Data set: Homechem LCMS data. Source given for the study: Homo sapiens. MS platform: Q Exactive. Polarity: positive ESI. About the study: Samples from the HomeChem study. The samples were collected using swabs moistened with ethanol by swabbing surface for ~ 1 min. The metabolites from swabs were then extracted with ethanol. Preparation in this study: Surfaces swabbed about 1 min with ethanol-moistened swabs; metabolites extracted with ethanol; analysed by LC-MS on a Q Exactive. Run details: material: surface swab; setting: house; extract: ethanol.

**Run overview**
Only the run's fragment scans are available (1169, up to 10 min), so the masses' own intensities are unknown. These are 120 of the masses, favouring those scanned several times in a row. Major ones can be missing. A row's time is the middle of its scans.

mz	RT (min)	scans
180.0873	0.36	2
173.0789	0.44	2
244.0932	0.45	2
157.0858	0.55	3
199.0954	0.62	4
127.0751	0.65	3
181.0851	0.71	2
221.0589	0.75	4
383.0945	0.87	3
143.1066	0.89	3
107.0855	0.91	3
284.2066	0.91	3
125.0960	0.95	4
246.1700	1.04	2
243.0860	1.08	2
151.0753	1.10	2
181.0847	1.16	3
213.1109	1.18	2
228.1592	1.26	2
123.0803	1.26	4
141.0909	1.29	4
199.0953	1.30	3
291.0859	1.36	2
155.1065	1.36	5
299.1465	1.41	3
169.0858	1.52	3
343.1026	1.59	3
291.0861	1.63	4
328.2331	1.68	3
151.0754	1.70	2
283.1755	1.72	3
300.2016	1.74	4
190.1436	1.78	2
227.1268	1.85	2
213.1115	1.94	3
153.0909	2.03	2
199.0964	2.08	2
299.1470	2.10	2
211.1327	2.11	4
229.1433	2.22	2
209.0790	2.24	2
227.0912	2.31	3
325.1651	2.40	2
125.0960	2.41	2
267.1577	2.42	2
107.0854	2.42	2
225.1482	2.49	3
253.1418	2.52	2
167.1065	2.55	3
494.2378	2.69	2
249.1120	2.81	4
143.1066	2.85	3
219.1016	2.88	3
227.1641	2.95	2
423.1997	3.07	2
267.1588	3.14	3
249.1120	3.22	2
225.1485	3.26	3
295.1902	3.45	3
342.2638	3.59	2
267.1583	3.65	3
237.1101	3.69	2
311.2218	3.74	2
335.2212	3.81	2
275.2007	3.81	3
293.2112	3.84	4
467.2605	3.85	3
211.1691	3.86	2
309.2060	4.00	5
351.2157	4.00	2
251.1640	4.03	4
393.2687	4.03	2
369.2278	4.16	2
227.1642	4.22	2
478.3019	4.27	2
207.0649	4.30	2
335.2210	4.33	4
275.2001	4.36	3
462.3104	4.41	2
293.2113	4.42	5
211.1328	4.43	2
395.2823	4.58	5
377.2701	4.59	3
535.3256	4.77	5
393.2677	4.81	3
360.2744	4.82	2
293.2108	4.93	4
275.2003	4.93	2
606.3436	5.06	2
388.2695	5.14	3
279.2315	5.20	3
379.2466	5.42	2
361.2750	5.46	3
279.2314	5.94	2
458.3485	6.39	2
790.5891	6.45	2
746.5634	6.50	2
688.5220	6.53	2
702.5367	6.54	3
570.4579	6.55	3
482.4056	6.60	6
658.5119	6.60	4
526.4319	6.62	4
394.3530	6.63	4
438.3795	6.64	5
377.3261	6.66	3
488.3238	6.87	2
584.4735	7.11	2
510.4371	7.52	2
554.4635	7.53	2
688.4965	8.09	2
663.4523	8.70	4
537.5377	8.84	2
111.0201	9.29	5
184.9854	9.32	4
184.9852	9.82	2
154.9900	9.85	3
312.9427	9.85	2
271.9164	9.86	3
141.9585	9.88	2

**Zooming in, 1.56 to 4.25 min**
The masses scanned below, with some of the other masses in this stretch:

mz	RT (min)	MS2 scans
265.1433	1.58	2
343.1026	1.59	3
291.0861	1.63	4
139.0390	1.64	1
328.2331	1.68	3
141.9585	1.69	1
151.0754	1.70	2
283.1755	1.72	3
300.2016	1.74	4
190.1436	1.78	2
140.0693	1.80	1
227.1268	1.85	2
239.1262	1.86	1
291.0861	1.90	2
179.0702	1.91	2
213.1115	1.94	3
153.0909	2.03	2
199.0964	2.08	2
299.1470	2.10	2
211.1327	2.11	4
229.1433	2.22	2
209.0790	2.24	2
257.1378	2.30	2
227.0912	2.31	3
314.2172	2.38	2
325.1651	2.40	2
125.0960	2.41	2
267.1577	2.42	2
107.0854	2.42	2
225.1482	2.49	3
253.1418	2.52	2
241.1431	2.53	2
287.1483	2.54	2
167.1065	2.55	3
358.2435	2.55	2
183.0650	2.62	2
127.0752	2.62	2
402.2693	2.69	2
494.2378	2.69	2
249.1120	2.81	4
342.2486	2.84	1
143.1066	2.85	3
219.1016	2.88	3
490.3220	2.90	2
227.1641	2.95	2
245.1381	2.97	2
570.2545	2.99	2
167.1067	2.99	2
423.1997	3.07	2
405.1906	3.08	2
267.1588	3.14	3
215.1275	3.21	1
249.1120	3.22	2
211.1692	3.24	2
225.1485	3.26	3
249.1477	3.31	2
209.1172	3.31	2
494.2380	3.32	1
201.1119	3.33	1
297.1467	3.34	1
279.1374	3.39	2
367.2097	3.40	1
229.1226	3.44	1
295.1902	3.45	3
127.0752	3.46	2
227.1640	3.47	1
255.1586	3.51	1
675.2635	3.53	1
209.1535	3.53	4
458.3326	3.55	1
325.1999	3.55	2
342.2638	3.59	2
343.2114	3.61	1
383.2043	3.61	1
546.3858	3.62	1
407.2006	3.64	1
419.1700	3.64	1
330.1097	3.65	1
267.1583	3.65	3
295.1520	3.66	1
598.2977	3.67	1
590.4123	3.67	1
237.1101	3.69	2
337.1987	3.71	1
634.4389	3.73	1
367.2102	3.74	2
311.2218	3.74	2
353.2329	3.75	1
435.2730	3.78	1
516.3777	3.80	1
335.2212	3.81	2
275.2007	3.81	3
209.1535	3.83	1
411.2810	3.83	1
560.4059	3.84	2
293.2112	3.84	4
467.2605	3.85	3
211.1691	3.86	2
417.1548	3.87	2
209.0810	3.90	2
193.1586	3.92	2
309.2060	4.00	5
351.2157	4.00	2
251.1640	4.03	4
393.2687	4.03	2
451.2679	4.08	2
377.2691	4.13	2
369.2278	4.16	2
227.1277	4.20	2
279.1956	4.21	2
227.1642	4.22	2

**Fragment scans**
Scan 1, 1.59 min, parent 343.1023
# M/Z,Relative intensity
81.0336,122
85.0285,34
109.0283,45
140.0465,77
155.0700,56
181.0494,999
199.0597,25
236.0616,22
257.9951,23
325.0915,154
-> Fragment formulas: 325.0915 C15H17O8+, 181.0494 C9H9O4+, 81.0336 C5H5O+. Tentatively COc1cc(C(=O)OCC2OC(O)C(O)C(O)C2O)cc(OC)c1O or a related isomer (C15H20O10, [M+H-H2O]+). Class: Tannins.

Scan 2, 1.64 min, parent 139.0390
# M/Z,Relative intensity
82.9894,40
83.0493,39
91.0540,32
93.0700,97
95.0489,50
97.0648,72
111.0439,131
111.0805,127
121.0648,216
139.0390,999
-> Ion formula C7H7O3+; adduct and structure open.

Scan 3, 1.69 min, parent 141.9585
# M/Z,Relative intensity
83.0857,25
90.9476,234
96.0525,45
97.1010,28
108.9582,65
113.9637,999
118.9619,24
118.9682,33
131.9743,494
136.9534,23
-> Reads as inorganic or metal-containing ion.

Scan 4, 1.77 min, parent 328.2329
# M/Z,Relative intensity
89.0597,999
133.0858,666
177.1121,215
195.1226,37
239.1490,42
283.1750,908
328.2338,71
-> [M+NH4]+ of C14H30O7; best candidate, uncertain: CCOCCOCCOCCOCCOCCOCCO. Class: Organooxygen compounds.
Chance of each structure for C14H30O7 [M+NH4]+: 63% CCOCCOCCOCCOCCOCCOCCO | 37% other

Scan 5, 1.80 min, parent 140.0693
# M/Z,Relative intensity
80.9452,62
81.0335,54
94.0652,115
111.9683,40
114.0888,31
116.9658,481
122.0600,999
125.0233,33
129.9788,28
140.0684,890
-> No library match. No confident formula. Small ions: 122.0600 C7H8NO+, 94.0652 C6H8N+, 81.0335 C5H5O+.

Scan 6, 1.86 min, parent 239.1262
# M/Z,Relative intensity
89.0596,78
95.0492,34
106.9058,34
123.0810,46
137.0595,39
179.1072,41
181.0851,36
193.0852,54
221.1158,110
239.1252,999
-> C11H20NaO4+; most likely C11H20O4 as [M+Na]+. No structure assigned. A better scan would help confirm this.

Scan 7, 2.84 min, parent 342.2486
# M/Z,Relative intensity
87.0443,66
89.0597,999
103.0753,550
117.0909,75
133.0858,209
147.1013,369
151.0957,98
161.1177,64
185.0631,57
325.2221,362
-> C15H36NO7+; most likely C15H32O7 as [M+NH4]+. No structure assigned. Class: Organooxygen compounds.

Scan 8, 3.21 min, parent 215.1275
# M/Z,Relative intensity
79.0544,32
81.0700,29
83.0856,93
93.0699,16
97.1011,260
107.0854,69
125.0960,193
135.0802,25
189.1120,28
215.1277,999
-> [M+H]+ of C11H18O4; best candidate, uncertain: Ethylene azelate, O=C1CCCCCCCC(=O)OCCO1.
Chance of each structure: 52% Ethylene azelate, O=C1CCCCCCCC(=O)OCCO1 as [M+H]+ | 5% 9-(2-hydroxyethoxy)-9-oxononanoic acid, O=C(O)CCCCCCCC(=O)OCCO as [M+H-H2O]+ (in silico) | 43% other

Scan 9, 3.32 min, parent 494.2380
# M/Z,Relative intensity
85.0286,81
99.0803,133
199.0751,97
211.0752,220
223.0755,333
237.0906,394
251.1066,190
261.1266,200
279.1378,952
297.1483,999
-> Fragments: 297.1483 C19H21O3+, 237.0906 C16H13O2+. Tentatively OCC1OC(OC2CCc3ccc(O)c(c3)-c3cc(ccc3O)CCC(O)C2)C(O)C(O)C1O or a related isomer (C25H32O9, [M+NH4]+).
Chance of each structure for C25H32O9 [M+NH4]+: 26% OCC1OC(OC2CCc3ccc(O)c(c3)-c3cc(ccc3O)CCC(O)C2)C(O)C(O)C1O | 74% other

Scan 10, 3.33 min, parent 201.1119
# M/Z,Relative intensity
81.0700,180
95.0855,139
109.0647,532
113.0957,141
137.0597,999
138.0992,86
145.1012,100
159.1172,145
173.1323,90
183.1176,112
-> Peaks explained: 137.0597 C8H9O2+, 113.0957 C7H13O+, 109.0647 C7H9O+, 81.0700 C6H9+. C10H17O4+; most likely C10H16O4 as [M+H]+. No structure assigned.

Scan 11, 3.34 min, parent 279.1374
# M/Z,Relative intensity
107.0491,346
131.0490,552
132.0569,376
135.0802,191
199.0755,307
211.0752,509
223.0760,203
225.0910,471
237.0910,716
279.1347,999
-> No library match. Formula candidates: C19H19O2+ 0.82; C11H23N2O4S+ 0.17. Precursor loses C3H6 to 237.0910, C5H8 to 211.0752. Small ions: 135.0802 C9H11O+, 107.0491 C7H7O+.

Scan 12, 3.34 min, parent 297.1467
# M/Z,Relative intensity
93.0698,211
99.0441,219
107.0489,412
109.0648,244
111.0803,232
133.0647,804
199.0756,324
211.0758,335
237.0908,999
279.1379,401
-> Tentative composition C19H21O3+.

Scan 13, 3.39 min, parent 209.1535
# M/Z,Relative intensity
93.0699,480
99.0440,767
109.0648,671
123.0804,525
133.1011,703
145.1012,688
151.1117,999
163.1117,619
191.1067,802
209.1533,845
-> C13H21O2+; most likely C13H20O2 as [M+H]+. No structure assigned.
Chance of each structure for C13H20O2 [M+H]+: 21% CC(=O)C=CC12OC1(C)CCCC2(C)C | 9% 3,5,5-trimethyl-4-(3-oxobutyl)cyclohex-2-en-1-one, CC(=O)CCC1C(C)=CC(=O)CC1(C)C | 70% other

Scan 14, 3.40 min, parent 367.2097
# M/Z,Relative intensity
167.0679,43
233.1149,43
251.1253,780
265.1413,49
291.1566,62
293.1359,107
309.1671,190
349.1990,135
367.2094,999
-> C18H32NaO6+; most likely C18H32O6 as [M+Na]+. No structure assigned.

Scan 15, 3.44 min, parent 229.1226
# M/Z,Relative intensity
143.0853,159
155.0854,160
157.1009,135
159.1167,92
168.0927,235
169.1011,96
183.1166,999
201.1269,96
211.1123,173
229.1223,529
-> Ion formula C15H17O2+; adduct and structure open.

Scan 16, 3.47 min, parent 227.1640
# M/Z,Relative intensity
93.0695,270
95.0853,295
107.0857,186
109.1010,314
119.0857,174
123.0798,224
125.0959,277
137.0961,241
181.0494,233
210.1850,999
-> Peaks explained: 125.0959 C8H13O+, 109.1010 C8H13+, 95.0853 C7H11+. C13H23O3+; most likely C13H22O3 as [M+H]+. No structure assigned.

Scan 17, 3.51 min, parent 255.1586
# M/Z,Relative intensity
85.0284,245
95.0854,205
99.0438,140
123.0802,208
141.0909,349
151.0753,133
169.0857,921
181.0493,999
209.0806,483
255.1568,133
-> C14H23O4+; most likely C14H22O4 as [M+H]+. No structure assigned.

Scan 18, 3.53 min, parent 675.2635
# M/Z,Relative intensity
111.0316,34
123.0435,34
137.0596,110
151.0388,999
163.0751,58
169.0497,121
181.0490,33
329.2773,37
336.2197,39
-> Tentatively COc1cc(CC(CO)C(CO)Cc2ccc(OC3OC(COC(=O)c4ccc(O)c(OC)c4)C(O)C(O)C3O)c(OC)c2)ccc1O or a related isomer (C34H42O14, [M+H]+). Class: Lignan glycosides.
Chance of each structure for C34H42O14 [M+H]+: 41% COc1cc(CC(CO)C(CO)Cc2ccc(OC3OC(COC(=O)c4ccc(O)c(OC)c4)C(O)C(O)C3O)c(OC)c2)ccc1O | 59% other

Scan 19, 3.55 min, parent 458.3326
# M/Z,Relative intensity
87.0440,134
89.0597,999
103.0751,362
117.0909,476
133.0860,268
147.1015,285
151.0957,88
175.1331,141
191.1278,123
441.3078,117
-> C21H48NO9+; most likely C21H44O9 as [M+NH4]+. No structure assigned. Class: Organooxygen compounds.

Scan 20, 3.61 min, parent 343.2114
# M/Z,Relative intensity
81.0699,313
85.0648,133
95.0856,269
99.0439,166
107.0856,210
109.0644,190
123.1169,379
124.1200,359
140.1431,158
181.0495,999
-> Tentative composition C18H31O6+. This ion alone may not settle the call.

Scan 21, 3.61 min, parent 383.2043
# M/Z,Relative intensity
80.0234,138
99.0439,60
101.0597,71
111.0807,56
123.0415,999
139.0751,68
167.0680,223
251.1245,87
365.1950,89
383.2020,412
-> Tentative composition C18H32NaO7+. This ion alone may not settle the call.

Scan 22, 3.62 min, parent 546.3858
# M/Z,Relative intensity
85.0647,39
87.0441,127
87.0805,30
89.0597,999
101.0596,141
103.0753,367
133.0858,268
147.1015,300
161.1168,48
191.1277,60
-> Tentative composition C25H56NO11+. Class: Organooxygen compounds.
Chance of each structure for C25H52O11 [M+NH4]+: 24% CCCCOCCOCCOCCOCCOCCOCCOCCOCCOCCOCCOC | 76% other

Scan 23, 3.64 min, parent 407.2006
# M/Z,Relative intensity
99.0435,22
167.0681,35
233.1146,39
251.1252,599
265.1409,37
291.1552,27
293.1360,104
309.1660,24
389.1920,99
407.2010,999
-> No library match. No confident formula.

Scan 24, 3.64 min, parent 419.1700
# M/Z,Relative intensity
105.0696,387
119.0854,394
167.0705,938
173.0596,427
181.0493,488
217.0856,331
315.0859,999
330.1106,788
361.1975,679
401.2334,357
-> [M+H]+ of C22H26O8; best candidate, uncertain: syringaresinol, COc1cc(C2OCC3C(c4cc(OC)c(O)c(OC)c4)OCC23)cc(OC)c1O.
Chance of each structure for C22H26O8 [M+H]+: 52% syringaresinol, COc1cc(C2OCC3C(c4cc(OC)c(O)c(OC)c4)OCC23)cc(OC)c1O | 48% other

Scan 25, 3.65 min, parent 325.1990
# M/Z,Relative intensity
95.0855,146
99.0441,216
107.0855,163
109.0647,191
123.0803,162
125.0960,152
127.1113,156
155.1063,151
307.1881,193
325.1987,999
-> C18H29O5+; most likely C18H28O5 as [M+H]+. No structure assigned.

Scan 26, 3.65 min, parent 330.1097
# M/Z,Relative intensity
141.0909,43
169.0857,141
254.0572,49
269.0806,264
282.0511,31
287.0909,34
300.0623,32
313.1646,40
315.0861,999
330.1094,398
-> Reads as metal adduct ion.

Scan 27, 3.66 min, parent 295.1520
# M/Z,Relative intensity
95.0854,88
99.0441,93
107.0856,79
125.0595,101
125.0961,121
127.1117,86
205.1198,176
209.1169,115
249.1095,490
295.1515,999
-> Tentative composition C14H24NaO5+. This ion alone may not settle the call.

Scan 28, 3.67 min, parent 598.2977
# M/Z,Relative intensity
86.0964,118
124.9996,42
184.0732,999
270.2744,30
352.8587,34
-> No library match. Formula candidates: C31H45NNaO9+ 0.32. Small ions: 86.0964 C5H12N+.

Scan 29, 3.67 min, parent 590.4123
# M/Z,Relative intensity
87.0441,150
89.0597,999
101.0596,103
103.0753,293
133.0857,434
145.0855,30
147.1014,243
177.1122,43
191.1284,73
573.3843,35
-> Assigned ions: 147.1014 C7H15O3+, 133.0857 C6H13O3+, 103.0753 C5H11O2+, 101.0596 C5H9O2+, 89.0597 C4H9O2+, 87.0441 C4H7O2+. C27H60NO12+; most likely C27H56O12 as [M+NH4]+. No structure assigned. Class: Organooxygen compounds.

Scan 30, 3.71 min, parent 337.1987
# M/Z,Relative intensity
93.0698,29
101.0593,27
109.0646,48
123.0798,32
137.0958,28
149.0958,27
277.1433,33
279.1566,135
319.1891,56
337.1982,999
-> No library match. Formula candidates: C17H30NaO5+ 0.41. Precursor loses H2O to 319.1891. Small ions: 149.0958 C10H13O+, 137.0958 C9H13O+, 109.0646 C7H9O+, 93.0698 C7H9+.

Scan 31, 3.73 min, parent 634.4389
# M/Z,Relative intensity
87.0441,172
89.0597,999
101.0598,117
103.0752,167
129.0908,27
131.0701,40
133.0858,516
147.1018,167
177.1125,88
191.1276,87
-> C29H64NO13+; most likely C29H60O13 as [M+NH4]+. No structure assigned. Class: Organooxygen compounds.
Chance of each structure for C29H60O13 [M+NH4]+: 14% CCCCOCCOCCOCCOCCOCCOCCOCCOCCOCCOCCOCCOCCOC | 86% other

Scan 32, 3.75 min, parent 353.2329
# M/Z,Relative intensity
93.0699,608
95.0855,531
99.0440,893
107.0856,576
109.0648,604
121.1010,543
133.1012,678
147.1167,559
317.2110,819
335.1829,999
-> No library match. No confident formula. Precursor loses 2 H2O to 317.2110. Small ions: 133.1012 C10H13+, 109.0648 C7H9O+, 107.0856 C8H11+, 99.0440 C5H7O2+, 93.0699 C7H9+.

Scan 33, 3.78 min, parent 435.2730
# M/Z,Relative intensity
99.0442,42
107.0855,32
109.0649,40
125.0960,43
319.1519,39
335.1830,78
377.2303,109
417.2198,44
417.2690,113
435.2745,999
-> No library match. No confident formula. Small ions: 125.0960 C8H13O+, 109.0649 C7H9O+, 107.0855 C8H11+, 99.0442 C5H7O2+.

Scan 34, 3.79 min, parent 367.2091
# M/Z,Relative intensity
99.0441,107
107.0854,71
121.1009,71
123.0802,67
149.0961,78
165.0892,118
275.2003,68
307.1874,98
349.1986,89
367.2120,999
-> Assigned product ions: 275.2003 C18H27O2+, 149.0961 C10H13O+, 123.0802 C8H11O+, 121.1009 C9H13+, 107.0854 C8H11+, 99.0441 C5H7O2+. Tentative composition C20H31O6+.

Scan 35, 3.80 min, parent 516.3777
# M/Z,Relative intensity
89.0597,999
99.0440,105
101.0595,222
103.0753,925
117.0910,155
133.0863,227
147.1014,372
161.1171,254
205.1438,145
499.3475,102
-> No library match. No confident formula. Small ions: 161.1171 C8H17O3+, 147.1014 C7H15O3+, 133.0863 C6H13O3+, 103.0753 C5H11O2+, 89.0597 C4H9O2+.

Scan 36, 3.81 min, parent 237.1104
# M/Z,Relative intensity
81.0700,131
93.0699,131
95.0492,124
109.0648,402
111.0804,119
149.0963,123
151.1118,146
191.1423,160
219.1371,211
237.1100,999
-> C11H18NaO4+; most likely C11H18O4 as [M+Na]+. No structure assigned. A better scan would help confirm this.

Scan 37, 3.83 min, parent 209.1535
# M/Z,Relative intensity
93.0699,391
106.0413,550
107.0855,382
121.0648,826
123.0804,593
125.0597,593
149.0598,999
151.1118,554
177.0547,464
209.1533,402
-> Peaks explained: 123.0804 C8H11O+, 121.0648 C8H9O+. C13H21O2+; most likely C13H20O2 as [M+H]+. No structure assigned.

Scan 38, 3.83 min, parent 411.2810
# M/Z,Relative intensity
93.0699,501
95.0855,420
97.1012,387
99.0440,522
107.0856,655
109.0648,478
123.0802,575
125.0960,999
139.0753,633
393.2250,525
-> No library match. No confident formula. Small ions: 125.0960 C8H13O+, 123.0802 C8H11O+, 107.0856 C8H11+, 99.0440 C5H7O2+, 93.0699 C7H9+.

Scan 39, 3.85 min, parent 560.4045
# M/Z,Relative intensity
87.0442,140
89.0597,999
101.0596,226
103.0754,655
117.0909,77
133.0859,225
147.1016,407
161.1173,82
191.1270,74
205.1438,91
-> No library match. Formula candidates: C30H59NO6P+ 0.16. Small ions: 147.1016 C7H15O3+, 133.0859 C6H13O3+, 103.0754 C5H11O2+, 101.0596 C5H9O2+, 89.0597 C4H9O2+.

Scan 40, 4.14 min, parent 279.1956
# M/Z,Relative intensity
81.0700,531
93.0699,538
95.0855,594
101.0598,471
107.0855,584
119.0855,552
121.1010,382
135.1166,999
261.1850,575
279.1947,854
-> Level 3: related to the [M+H]+ ion of 1-methyl-4-(6-methylhept-5-en-2-yl)-2,3-dioxabicyclo[2.2.2]oct-5-ene, CC(C)=CCCC(C)C12C=CC(C)(CC1)OO2, with +C2H2O (+42.0106 Da). Ion C17H27O3+, neutral C17H26O3. The formula is firmer than the structure.

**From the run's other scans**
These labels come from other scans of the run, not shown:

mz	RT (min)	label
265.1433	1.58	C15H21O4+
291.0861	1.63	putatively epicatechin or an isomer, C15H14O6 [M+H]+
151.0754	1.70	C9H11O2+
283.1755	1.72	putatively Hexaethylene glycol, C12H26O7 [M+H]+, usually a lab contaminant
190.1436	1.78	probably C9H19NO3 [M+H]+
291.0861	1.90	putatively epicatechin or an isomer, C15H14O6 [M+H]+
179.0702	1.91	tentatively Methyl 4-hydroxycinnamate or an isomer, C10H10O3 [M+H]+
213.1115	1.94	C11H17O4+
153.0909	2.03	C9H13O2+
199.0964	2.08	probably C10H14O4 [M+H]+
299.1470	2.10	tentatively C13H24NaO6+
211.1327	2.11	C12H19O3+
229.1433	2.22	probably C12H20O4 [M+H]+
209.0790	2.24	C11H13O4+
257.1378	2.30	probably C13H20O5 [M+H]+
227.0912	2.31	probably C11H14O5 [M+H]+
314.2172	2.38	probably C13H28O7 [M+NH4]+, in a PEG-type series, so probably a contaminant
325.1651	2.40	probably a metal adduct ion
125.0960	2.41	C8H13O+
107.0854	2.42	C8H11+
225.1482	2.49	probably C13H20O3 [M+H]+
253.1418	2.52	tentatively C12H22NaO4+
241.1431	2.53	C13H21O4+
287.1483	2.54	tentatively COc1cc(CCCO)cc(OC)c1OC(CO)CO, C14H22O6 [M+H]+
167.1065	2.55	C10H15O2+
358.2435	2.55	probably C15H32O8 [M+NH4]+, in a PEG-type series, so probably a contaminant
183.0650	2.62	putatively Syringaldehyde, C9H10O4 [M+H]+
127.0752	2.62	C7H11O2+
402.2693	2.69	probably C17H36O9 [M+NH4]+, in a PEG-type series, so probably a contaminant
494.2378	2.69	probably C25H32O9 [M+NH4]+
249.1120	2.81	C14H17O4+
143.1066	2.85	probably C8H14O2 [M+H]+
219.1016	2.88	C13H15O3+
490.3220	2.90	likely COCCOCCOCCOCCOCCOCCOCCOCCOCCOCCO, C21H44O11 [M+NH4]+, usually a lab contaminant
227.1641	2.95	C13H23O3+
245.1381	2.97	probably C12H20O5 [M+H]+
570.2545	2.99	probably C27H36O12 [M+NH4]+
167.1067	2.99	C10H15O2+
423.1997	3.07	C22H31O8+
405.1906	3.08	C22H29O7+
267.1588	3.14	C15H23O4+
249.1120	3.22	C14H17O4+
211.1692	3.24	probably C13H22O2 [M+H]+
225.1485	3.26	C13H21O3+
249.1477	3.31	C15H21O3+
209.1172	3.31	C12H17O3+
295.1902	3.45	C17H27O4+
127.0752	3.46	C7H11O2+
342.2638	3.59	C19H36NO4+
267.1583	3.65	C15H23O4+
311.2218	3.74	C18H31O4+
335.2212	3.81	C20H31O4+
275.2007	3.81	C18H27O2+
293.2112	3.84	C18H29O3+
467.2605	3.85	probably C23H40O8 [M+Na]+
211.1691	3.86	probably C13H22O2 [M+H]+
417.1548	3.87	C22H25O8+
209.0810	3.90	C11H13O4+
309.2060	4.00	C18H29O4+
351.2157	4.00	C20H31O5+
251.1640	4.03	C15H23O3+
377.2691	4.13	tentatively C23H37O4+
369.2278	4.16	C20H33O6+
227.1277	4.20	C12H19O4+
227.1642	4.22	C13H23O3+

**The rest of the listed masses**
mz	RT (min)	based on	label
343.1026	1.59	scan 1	tentatively COc1cc(C(=O)OCC2OC(O)C(O)C(O)C2O)cc(OC)c1O or an isomer, C15H20O10 [M+H-H2O]+
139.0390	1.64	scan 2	probably C7H7O3+
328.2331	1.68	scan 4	tentatively CCOCCOCCOCCOCCOCCOCCO, C14H30O7 [M+NH4]+, usually a lab contaminant
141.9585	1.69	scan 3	probably an inorganic or metal-containing ion
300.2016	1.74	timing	probably [M+NH4]+ of the molecule that gives 283.1755 (putatively Hexaethylene glycol), usually a lab contaminant
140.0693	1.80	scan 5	not assigned
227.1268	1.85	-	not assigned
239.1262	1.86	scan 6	probably C11H20O4 [M+Na]+
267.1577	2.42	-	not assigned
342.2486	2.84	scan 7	probably C15H32O7 [M+NH4]+, in a PEG-type series, so probably a contaminant
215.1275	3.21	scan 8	tentatively Ethylene azelate, C11H18O4 [M+H]+, usually a lab contaminant
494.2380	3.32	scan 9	tentatively OCC1OC(OC2CCc3ccc(O)c(c3)-c3cc(ccc3O)CCC(O)C2)C(O)C(O)C1O or an isomer, C25H32O9 [M+NH4]+
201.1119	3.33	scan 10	probably C10H16O4 [M+H]+
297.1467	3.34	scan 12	tentatively C19H21O3+
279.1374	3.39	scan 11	not assigned
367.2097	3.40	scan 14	probably C18H32O6 [M+Na]+
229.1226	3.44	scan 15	C15H17O2+
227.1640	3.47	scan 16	probably C13H22O3 [M+H]+
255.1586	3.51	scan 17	probably C14H22O4 [M+H]+
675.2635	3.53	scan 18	tentatively COc1cc(CC(CO)C(CO)Cc2ccc(OC3OC(COC(=O)c4ccc(O)c(OC)c4)C(O)C(O)C3O)c(OC)c2)ccc1O or an isomer, C34H42O14 [M+H]+
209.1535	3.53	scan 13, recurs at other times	probably C13H20O2 [M+H]+ (perhaps background, or a peak's tail)
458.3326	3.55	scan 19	probably C21H44O9 [M+NH4]+
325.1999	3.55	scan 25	probably C18H28O5 [M+H]+
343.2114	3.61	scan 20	tentatively C18H31O6+
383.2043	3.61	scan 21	tentatively C18H32NaO7+
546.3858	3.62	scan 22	tentatively C25H56NO11+
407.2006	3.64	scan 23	not assigned
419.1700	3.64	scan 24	tentatively syringaresinol, C22H26O8 [M+H]+
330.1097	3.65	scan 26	probably a metal adduct ion
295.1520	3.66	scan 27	tentatively C14H24NaO5+
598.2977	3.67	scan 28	not assigned
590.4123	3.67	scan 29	probably C27H56O12 [M+NH4]+
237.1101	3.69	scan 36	probably C11H18O4 [M+Na]+
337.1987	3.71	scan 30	not assigned
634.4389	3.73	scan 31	probably C29H60O13 [M+NH4]+
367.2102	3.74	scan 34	tentatively C20H31O6+
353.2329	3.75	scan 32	not assigned
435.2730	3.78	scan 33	not assigned
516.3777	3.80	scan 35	not assigned
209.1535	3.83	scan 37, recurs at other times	probably C13H20O2 [M+H]+ (perhaps background, or a peak's tail)
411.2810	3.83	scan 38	not assigned
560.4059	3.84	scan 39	not assigned
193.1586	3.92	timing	probably [M+H-H2O]+ of the molecule that gives 211.1691 (C13H22O2)
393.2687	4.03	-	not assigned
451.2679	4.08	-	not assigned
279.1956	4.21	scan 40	probably C17H26O3 [M+H]+

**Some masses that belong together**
- At 1.72 min, 2 masses probably come from one molecule, putatively Hexaethylene glycol (C12H26O7), usually a lab contaminant: 283.1755 [M+H]+ and 300.2016 [M+NH4]+.
- At 3.86 min, 2 masses probably come from one molecule, C13H22O2: 211.1691 [M+H]+ and 193.1586 [M+H-H2O]+.